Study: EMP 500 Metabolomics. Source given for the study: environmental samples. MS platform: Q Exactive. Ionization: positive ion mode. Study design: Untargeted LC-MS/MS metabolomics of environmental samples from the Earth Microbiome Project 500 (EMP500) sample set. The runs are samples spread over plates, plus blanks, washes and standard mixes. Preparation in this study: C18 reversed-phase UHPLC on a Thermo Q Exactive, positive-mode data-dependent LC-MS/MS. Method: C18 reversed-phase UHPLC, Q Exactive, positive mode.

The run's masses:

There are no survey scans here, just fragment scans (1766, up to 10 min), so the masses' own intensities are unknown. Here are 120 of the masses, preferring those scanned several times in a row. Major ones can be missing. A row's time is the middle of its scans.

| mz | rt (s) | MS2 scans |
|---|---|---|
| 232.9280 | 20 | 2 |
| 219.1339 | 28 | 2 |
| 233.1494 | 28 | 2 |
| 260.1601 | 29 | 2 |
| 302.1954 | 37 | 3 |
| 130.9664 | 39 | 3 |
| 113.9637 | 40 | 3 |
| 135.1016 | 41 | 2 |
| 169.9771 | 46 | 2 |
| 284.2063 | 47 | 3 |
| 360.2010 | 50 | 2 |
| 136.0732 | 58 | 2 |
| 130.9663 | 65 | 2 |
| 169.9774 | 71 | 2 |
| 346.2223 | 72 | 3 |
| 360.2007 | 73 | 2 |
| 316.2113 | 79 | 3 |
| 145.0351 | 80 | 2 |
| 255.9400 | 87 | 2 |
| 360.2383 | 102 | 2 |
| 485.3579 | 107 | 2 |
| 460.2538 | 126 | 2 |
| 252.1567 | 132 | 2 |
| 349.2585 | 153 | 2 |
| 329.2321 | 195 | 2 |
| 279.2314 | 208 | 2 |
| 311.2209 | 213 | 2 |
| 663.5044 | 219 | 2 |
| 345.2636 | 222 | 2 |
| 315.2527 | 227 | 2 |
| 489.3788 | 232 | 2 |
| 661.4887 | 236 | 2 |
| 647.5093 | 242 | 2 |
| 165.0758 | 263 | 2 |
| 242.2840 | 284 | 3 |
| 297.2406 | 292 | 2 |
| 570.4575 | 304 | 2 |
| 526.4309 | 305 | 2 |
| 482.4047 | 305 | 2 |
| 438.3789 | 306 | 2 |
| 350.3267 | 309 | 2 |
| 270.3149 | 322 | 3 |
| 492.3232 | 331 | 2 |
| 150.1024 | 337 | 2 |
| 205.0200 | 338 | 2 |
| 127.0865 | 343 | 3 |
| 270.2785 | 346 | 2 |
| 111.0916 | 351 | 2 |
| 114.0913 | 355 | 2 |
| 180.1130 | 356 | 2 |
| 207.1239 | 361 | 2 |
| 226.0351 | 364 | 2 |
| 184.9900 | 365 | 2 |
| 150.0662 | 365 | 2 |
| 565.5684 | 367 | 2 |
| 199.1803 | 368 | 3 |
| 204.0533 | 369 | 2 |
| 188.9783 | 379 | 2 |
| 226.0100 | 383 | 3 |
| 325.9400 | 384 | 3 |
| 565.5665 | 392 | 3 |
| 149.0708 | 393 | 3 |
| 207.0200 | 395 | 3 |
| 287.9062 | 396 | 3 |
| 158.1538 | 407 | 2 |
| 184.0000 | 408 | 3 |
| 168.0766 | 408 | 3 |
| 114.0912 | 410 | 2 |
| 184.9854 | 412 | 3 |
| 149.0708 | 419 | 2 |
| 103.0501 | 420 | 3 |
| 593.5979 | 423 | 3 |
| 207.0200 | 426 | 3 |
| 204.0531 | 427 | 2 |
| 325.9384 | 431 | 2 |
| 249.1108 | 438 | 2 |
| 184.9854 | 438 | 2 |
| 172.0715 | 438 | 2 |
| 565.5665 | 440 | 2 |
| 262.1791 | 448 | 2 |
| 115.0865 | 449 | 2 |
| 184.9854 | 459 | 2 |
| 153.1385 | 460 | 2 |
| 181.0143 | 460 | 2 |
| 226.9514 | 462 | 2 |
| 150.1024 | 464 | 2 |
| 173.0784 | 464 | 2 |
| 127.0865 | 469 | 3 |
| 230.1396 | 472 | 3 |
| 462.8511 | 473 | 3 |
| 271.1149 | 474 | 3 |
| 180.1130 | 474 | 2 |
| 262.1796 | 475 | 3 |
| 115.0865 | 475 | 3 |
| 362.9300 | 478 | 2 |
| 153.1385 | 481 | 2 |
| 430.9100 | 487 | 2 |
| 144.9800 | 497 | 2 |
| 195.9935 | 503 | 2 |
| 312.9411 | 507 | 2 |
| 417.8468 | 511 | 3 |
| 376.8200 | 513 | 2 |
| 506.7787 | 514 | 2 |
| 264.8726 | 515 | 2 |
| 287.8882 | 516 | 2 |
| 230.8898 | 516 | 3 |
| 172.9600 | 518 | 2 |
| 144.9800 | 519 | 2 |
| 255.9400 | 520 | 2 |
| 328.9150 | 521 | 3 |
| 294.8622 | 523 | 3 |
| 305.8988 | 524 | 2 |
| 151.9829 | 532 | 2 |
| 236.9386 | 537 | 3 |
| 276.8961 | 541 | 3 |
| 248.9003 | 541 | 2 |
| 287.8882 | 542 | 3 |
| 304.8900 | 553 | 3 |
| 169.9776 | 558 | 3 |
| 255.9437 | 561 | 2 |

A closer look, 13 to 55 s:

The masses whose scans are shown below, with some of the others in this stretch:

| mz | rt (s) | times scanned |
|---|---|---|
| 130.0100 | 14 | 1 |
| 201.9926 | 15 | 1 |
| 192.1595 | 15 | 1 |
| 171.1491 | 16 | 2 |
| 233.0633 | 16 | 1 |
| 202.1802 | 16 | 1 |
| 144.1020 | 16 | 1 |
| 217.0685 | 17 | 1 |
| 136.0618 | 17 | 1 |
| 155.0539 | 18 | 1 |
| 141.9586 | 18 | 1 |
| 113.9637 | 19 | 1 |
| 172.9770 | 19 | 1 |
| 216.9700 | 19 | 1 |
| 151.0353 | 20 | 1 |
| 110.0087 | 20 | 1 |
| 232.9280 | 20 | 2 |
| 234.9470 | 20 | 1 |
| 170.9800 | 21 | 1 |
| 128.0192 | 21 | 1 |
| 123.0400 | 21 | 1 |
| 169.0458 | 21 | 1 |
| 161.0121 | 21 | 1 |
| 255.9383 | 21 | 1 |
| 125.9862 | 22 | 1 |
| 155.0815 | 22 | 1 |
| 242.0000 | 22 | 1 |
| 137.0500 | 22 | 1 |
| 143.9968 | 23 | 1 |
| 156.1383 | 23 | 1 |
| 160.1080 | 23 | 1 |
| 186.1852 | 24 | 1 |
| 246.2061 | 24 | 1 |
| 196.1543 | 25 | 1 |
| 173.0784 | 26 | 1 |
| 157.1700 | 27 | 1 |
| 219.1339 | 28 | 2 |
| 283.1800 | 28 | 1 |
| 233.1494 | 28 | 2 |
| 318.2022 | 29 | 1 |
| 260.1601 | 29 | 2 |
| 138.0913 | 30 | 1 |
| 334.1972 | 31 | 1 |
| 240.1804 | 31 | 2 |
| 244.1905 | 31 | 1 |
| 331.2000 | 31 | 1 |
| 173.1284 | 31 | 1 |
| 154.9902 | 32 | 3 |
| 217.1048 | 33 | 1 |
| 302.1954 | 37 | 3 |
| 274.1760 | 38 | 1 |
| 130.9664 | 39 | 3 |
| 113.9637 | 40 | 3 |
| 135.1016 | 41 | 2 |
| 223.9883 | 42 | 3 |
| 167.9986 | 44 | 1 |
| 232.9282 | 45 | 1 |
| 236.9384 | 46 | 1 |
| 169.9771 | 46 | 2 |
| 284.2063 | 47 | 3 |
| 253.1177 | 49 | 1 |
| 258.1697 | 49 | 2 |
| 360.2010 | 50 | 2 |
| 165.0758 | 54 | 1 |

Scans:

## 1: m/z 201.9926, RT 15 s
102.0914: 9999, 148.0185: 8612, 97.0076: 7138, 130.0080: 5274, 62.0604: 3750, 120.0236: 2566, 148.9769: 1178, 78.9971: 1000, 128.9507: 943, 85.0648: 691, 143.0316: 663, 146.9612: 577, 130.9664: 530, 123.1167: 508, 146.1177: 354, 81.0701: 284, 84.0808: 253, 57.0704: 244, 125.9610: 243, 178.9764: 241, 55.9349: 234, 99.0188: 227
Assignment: Formula: undetermined. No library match.

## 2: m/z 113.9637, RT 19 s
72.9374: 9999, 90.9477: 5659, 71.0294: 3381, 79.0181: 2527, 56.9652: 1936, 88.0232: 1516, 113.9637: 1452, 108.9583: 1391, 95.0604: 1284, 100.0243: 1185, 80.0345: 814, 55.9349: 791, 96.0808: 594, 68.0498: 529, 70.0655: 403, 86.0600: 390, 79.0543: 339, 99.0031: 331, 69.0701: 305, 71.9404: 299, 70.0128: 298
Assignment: Likely iron adduct ion: FeC2H4NO+. Estimated probability 0.97.

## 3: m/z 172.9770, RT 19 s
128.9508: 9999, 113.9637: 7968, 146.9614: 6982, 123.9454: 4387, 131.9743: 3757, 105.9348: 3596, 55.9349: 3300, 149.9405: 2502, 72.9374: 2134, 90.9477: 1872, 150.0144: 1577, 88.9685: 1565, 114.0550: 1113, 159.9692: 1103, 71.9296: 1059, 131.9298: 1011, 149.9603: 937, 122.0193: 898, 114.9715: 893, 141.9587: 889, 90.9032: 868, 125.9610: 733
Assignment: Likely inorganic or metal-containing ion. Estimated probability 0.80.

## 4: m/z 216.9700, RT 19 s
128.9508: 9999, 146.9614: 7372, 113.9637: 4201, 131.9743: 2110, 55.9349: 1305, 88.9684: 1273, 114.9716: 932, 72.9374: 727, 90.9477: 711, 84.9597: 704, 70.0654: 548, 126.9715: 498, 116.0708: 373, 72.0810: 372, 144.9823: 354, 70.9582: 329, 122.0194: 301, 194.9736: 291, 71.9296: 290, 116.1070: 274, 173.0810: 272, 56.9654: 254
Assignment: Likely inorganic or metal-containing ion. Estimated probability 0.80.

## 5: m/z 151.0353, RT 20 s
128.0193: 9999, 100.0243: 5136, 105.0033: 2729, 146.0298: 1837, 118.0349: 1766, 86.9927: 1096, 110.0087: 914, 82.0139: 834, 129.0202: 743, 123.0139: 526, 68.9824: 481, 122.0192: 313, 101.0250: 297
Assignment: Likely magnesium adduct ion: MgC5H7N2O2+. Estimated probability 0.79.

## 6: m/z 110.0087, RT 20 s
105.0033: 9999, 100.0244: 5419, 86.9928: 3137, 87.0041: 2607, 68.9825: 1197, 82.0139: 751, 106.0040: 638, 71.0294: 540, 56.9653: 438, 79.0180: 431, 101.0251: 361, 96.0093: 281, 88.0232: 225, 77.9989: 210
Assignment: Likely magnesium adduct ion: MgC3H4NO2+. Estimated probability 0.88.

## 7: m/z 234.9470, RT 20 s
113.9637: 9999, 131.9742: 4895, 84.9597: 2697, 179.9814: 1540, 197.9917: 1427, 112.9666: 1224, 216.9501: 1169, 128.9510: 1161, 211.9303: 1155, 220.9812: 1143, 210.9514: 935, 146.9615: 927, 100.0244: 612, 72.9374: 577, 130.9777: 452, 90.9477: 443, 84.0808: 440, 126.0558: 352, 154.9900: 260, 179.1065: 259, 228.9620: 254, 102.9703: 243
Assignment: Likely inorganic or metal-containing ion. Estimated probability 0.65.

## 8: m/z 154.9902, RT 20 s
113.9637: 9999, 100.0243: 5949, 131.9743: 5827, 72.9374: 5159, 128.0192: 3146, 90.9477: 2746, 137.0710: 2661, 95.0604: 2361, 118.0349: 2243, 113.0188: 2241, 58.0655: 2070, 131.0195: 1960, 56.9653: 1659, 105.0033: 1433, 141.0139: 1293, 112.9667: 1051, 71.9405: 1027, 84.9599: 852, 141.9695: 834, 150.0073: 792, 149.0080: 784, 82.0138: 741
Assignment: Likely inorganic or metal-containing ion. This scan alone may not settle the call. Estimated probability 0.76.

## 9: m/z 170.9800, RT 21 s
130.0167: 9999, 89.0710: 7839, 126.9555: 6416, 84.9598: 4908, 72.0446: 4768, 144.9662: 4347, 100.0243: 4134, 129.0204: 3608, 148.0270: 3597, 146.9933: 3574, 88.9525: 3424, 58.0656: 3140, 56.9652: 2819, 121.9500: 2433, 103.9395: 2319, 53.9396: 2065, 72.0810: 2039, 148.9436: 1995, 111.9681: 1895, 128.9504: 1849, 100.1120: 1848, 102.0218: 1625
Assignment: Formula: undetermined. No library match.

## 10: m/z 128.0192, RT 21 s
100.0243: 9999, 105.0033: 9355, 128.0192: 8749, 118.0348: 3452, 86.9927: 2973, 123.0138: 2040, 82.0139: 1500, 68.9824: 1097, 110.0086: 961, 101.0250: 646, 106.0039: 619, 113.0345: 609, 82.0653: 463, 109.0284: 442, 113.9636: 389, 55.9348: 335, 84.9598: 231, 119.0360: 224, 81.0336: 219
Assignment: Likely magnesium adduct ion: MgC3H6NO3+. Estimated probability 0.73.

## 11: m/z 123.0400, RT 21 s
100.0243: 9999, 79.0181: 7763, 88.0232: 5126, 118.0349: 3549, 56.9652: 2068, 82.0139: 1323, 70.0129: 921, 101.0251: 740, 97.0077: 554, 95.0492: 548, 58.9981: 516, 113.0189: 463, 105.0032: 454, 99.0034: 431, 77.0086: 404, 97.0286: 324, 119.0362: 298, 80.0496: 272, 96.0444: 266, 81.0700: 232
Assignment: Likely magnesium adduct ion: MgC4H7N2O+. This scan alone may not settle the call. Estimated probability 0.84.

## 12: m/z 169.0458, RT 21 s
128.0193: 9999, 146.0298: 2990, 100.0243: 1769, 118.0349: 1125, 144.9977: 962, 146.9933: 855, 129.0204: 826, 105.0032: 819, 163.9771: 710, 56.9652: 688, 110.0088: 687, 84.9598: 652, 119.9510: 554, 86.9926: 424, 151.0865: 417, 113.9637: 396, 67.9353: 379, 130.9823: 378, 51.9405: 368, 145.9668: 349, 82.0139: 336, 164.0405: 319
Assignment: Likely magnesium adduct ion: MgC5H9N2O3+. Estimated probability 0.93.

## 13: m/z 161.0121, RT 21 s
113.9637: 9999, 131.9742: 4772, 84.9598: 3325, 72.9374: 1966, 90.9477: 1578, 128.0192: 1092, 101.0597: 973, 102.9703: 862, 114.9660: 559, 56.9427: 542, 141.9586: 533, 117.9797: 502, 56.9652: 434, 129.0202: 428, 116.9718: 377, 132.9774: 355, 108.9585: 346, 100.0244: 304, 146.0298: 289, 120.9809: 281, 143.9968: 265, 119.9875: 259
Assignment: Likely inorganic or metal-containing ion. This scan alone may not settle the call. Estimated probability 0.78.

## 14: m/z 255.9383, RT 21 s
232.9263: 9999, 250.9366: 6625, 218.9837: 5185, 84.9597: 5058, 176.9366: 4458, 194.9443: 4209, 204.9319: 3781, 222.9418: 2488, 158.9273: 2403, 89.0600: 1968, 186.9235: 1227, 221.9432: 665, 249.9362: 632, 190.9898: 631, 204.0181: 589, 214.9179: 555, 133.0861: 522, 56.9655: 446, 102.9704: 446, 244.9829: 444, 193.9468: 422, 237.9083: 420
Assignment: Likely inorganic or metal-containing ion. Estimated probability 0.80.

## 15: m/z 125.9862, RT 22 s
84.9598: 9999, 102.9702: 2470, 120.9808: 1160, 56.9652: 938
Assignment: Likely calcium adduct ion: CaC3H4NO2+. Estimated probability 0.65.

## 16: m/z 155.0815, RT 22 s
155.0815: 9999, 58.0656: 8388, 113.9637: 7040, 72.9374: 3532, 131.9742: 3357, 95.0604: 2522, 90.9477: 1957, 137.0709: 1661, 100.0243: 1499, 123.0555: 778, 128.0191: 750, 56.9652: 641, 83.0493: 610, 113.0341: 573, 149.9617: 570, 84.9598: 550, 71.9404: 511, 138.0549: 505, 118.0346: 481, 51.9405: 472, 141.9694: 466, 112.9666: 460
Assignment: C7H11N2O2+; most likely C7H10N2O2 as [M+H]+. No structure assigned.

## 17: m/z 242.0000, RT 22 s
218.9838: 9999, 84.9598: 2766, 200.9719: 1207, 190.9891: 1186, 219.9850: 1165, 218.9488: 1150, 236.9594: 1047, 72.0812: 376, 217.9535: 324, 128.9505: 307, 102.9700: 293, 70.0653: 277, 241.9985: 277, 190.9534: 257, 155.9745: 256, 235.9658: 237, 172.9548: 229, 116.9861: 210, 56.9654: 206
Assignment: Likely inorganic or metal-containing ion. Estimated probability 0.80.

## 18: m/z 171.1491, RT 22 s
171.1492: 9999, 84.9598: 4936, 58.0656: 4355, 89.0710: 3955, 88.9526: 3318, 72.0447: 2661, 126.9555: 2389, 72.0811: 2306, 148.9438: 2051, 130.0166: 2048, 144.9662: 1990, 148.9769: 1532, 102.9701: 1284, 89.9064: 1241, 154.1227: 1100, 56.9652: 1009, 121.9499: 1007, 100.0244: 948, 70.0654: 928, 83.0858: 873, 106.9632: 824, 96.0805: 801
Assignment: C9H19N2O+; most likely C9H18N2O as [M+H]+. No structure assigned.

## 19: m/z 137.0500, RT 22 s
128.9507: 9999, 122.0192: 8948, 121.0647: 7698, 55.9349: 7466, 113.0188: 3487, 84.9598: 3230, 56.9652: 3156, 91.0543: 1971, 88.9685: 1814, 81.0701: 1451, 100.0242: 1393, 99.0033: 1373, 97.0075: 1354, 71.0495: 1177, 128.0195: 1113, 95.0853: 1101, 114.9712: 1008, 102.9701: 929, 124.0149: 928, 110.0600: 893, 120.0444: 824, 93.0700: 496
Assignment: Fragments with one fitting formula: 71.0495 C4H7O+. Formula: undetermined. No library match.

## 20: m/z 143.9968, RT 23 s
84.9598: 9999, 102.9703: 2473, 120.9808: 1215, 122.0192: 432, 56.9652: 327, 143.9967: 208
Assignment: Likely inorganic or metal-containing ion. Estimated probability 0.80.

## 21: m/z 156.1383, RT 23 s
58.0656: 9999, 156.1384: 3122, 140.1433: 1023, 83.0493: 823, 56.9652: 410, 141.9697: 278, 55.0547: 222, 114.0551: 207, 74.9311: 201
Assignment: [M+H]+ of C9H17NO; best candidate, uncertain: Triacetonamine, CC1(C)CC(=O)CC(C)(C)N1. Estimated probability 0.65. Class: Piperidines.
Candidates for C9H17NO [M+H]+, with the chance of each:
  Triacetonamine, CC1(C)CC(=O)CC(C)(C)N1 (65%)
  2,2,6,6-tetramethylpiperidin-3-one, CC1(C)CCC(=O)C(C)(C)N1 (3%)
  none of these (32%)
Fragment ions:
  58.0656 C3H8N+ (loss of C6H10O)
  83.0493 C5H7O+ (loss of C4H11N)
  156.1384 precursor

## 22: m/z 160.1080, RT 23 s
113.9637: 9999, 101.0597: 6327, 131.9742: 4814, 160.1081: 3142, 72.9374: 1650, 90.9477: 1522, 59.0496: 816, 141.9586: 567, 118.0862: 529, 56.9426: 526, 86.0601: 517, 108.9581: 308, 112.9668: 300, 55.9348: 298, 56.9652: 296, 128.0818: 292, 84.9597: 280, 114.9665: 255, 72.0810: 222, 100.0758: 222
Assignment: C6H14N3O2+; most likely C6H13N3O2 as [M+H]+. No structure assigned. Much of the strong signal is not assigned to this ion.

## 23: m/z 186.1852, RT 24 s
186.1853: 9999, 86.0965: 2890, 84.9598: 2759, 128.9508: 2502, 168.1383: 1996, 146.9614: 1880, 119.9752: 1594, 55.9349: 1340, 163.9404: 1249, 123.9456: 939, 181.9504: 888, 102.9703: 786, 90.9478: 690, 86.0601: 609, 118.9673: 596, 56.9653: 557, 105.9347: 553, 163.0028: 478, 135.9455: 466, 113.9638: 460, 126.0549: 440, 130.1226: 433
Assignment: C11H24NO+; most likely C11H23NO as [M+H]+. No structure assigned.

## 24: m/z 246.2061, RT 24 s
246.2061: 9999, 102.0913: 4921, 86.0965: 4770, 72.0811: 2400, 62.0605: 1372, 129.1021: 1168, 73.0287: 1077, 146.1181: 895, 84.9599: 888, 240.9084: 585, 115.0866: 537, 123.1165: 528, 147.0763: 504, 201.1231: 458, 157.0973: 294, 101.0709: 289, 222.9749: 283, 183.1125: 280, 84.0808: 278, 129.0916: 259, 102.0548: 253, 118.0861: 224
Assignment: Tentative composition C13H28NO3+. Estimated probability 0.77.
Fragment ions:
  62.0605 C2H8NO+
  72.0811 C4H10N+
  73.0287 C3H5O2+
  84.0808 C5H10N+
  86.0965 C5H12N+
  102.0548 C4H8NO2+
  102.0913 C5H12NO+
  118.0861 C5H12NO2+
  123.1165 C9H15+
  129.0916 C7H13O2+
  146.1181 C7H16NO2+
  246.2061 precursor

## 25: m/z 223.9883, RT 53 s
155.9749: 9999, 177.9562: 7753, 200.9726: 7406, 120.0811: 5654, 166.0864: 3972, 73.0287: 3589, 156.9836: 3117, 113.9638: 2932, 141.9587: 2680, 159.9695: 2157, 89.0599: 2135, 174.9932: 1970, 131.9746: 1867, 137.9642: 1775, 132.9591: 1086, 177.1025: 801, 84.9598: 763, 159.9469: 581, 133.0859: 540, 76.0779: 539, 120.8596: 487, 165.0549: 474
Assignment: Likely inorganic or metal-containing ion. Estimated probability 0.80.

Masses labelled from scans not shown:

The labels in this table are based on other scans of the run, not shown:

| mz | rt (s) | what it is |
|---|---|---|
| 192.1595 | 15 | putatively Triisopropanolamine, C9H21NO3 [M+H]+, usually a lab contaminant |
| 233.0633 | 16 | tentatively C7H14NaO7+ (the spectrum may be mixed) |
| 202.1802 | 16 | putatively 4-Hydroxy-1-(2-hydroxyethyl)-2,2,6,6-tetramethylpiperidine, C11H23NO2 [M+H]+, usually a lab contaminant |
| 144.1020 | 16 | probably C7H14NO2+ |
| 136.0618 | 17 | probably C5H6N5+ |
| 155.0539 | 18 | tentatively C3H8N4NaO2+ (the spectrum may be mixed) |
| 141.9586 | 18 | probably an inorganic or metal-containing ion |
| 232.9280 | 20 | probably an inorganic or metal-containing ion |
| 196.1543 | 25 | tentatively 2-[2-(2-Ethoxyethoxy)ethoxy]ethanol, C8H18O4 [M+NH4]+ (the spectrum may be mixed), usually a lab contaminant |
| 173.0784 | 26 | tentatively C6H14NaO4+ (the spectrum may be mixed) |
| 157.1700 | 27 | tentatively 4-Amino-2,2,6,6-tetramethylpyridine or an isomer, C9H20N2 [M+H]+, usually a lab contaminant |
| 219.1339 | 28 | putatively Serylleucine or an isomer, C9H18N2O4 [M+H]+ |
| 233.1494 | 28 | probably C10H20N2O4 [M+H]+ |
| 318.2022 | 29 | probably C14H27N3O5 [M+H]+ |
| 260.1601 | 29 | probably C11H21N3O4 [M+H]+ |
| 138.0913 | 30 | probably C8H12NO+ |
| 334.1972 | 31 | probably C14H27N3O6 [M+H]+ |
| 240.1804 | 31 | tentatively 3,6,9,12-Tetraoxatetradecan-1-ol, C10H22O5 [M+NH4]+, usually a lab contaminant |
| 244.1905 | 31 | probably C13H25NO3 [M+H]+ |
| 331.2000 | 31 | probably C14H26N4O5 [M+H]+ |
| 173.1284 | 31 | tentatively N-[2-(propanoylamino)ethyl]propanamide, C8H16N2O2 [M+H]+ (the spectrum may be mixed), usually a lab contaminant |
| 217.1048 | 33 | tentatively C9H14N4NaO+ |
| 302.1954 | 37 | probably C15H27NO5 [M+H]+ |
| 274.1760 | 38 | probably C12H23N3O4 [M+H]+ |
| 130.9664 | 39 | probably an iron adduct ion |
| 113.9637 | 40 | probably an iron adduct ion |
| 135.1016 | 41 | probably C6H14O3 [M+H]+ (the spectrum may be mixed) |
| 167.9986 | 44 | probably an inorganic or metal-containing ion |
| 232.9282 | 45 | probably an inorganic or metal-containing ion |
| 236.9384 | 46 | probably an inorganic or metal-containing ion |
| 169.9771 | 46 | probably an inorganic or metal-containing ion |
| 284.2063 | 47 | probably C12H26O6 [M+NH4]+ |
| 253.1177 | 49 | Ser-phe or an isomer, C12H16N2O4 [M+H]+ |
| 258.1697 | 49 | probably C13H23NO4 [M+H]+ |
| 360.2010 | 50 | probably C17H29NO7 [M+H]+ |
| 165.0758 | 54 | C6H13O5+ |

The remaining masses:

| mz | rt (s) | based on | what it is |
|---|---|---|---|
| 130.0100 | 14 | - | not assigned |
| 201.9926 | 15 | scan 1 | not assigned |
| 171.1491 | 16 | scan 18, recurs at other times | probably C9H18N2O [M+H]+ (perhaps background, or a peak's tail) |
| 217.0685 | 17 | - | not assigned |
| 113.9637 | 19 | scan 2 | probably an iron adduct ion |
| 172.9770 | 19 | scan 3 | probably an inorganic or metal-containing ion |
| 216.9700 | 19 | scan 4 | probably an inorganic or metal-containing ion |
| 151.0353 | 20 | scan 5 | probably a magnesium adduct ion |
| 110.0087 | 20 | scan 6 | probably a magnesium adduct ion |
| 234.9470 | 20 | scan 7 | probably an inorganic or metal-containing ion |
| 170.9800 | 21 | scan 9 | not assigned |
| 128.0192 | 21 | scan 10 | probably a magnesium adduct ion |
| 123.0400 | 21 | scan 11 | probably a magnesium adduct ion |
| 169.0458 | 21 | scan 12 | probably a magnesium adduct ion |
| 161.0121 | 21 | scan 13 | probably an inorganic or metal-containing ion |
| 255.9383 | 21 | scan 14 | probably an inorganic or metal-containing ion |
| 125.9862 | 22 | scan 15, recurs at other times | probably a calcium adduct ion (perhaps background, or a peak's tail) |
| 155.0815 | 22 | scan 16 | probably C7H10N2O2 [M+H]+ |
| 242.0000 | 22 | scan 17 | probably an inorganic or metal-containing ion |
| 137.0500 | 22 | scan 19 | not assigned |
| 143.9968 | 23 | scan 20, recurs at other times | probably an inorganic or metal-containing ion (perhaps background, or a peak's tail) |
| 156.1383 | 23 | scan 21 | tentatively Triacetonamine, C9H17NO [M+H]+, usually a lab contaminant |
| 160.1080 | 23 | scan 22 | probably C6H13N3O2 [M+H]+ (the spectrum may be mixed) |
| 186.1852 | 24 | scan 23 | probably C11H23NO [M+H]+ |
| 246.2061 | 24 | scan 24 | tentatively C13H28NO3+ |
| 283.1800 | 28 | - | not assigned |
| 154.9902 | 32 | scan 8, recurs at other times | probably an inorganic or metal-containing ion (perhaps background, or a peak's tail) |
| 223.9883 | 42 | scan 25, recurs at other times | probably an inorganic or metal-containing ion (perhaps background, or a peak's tail) |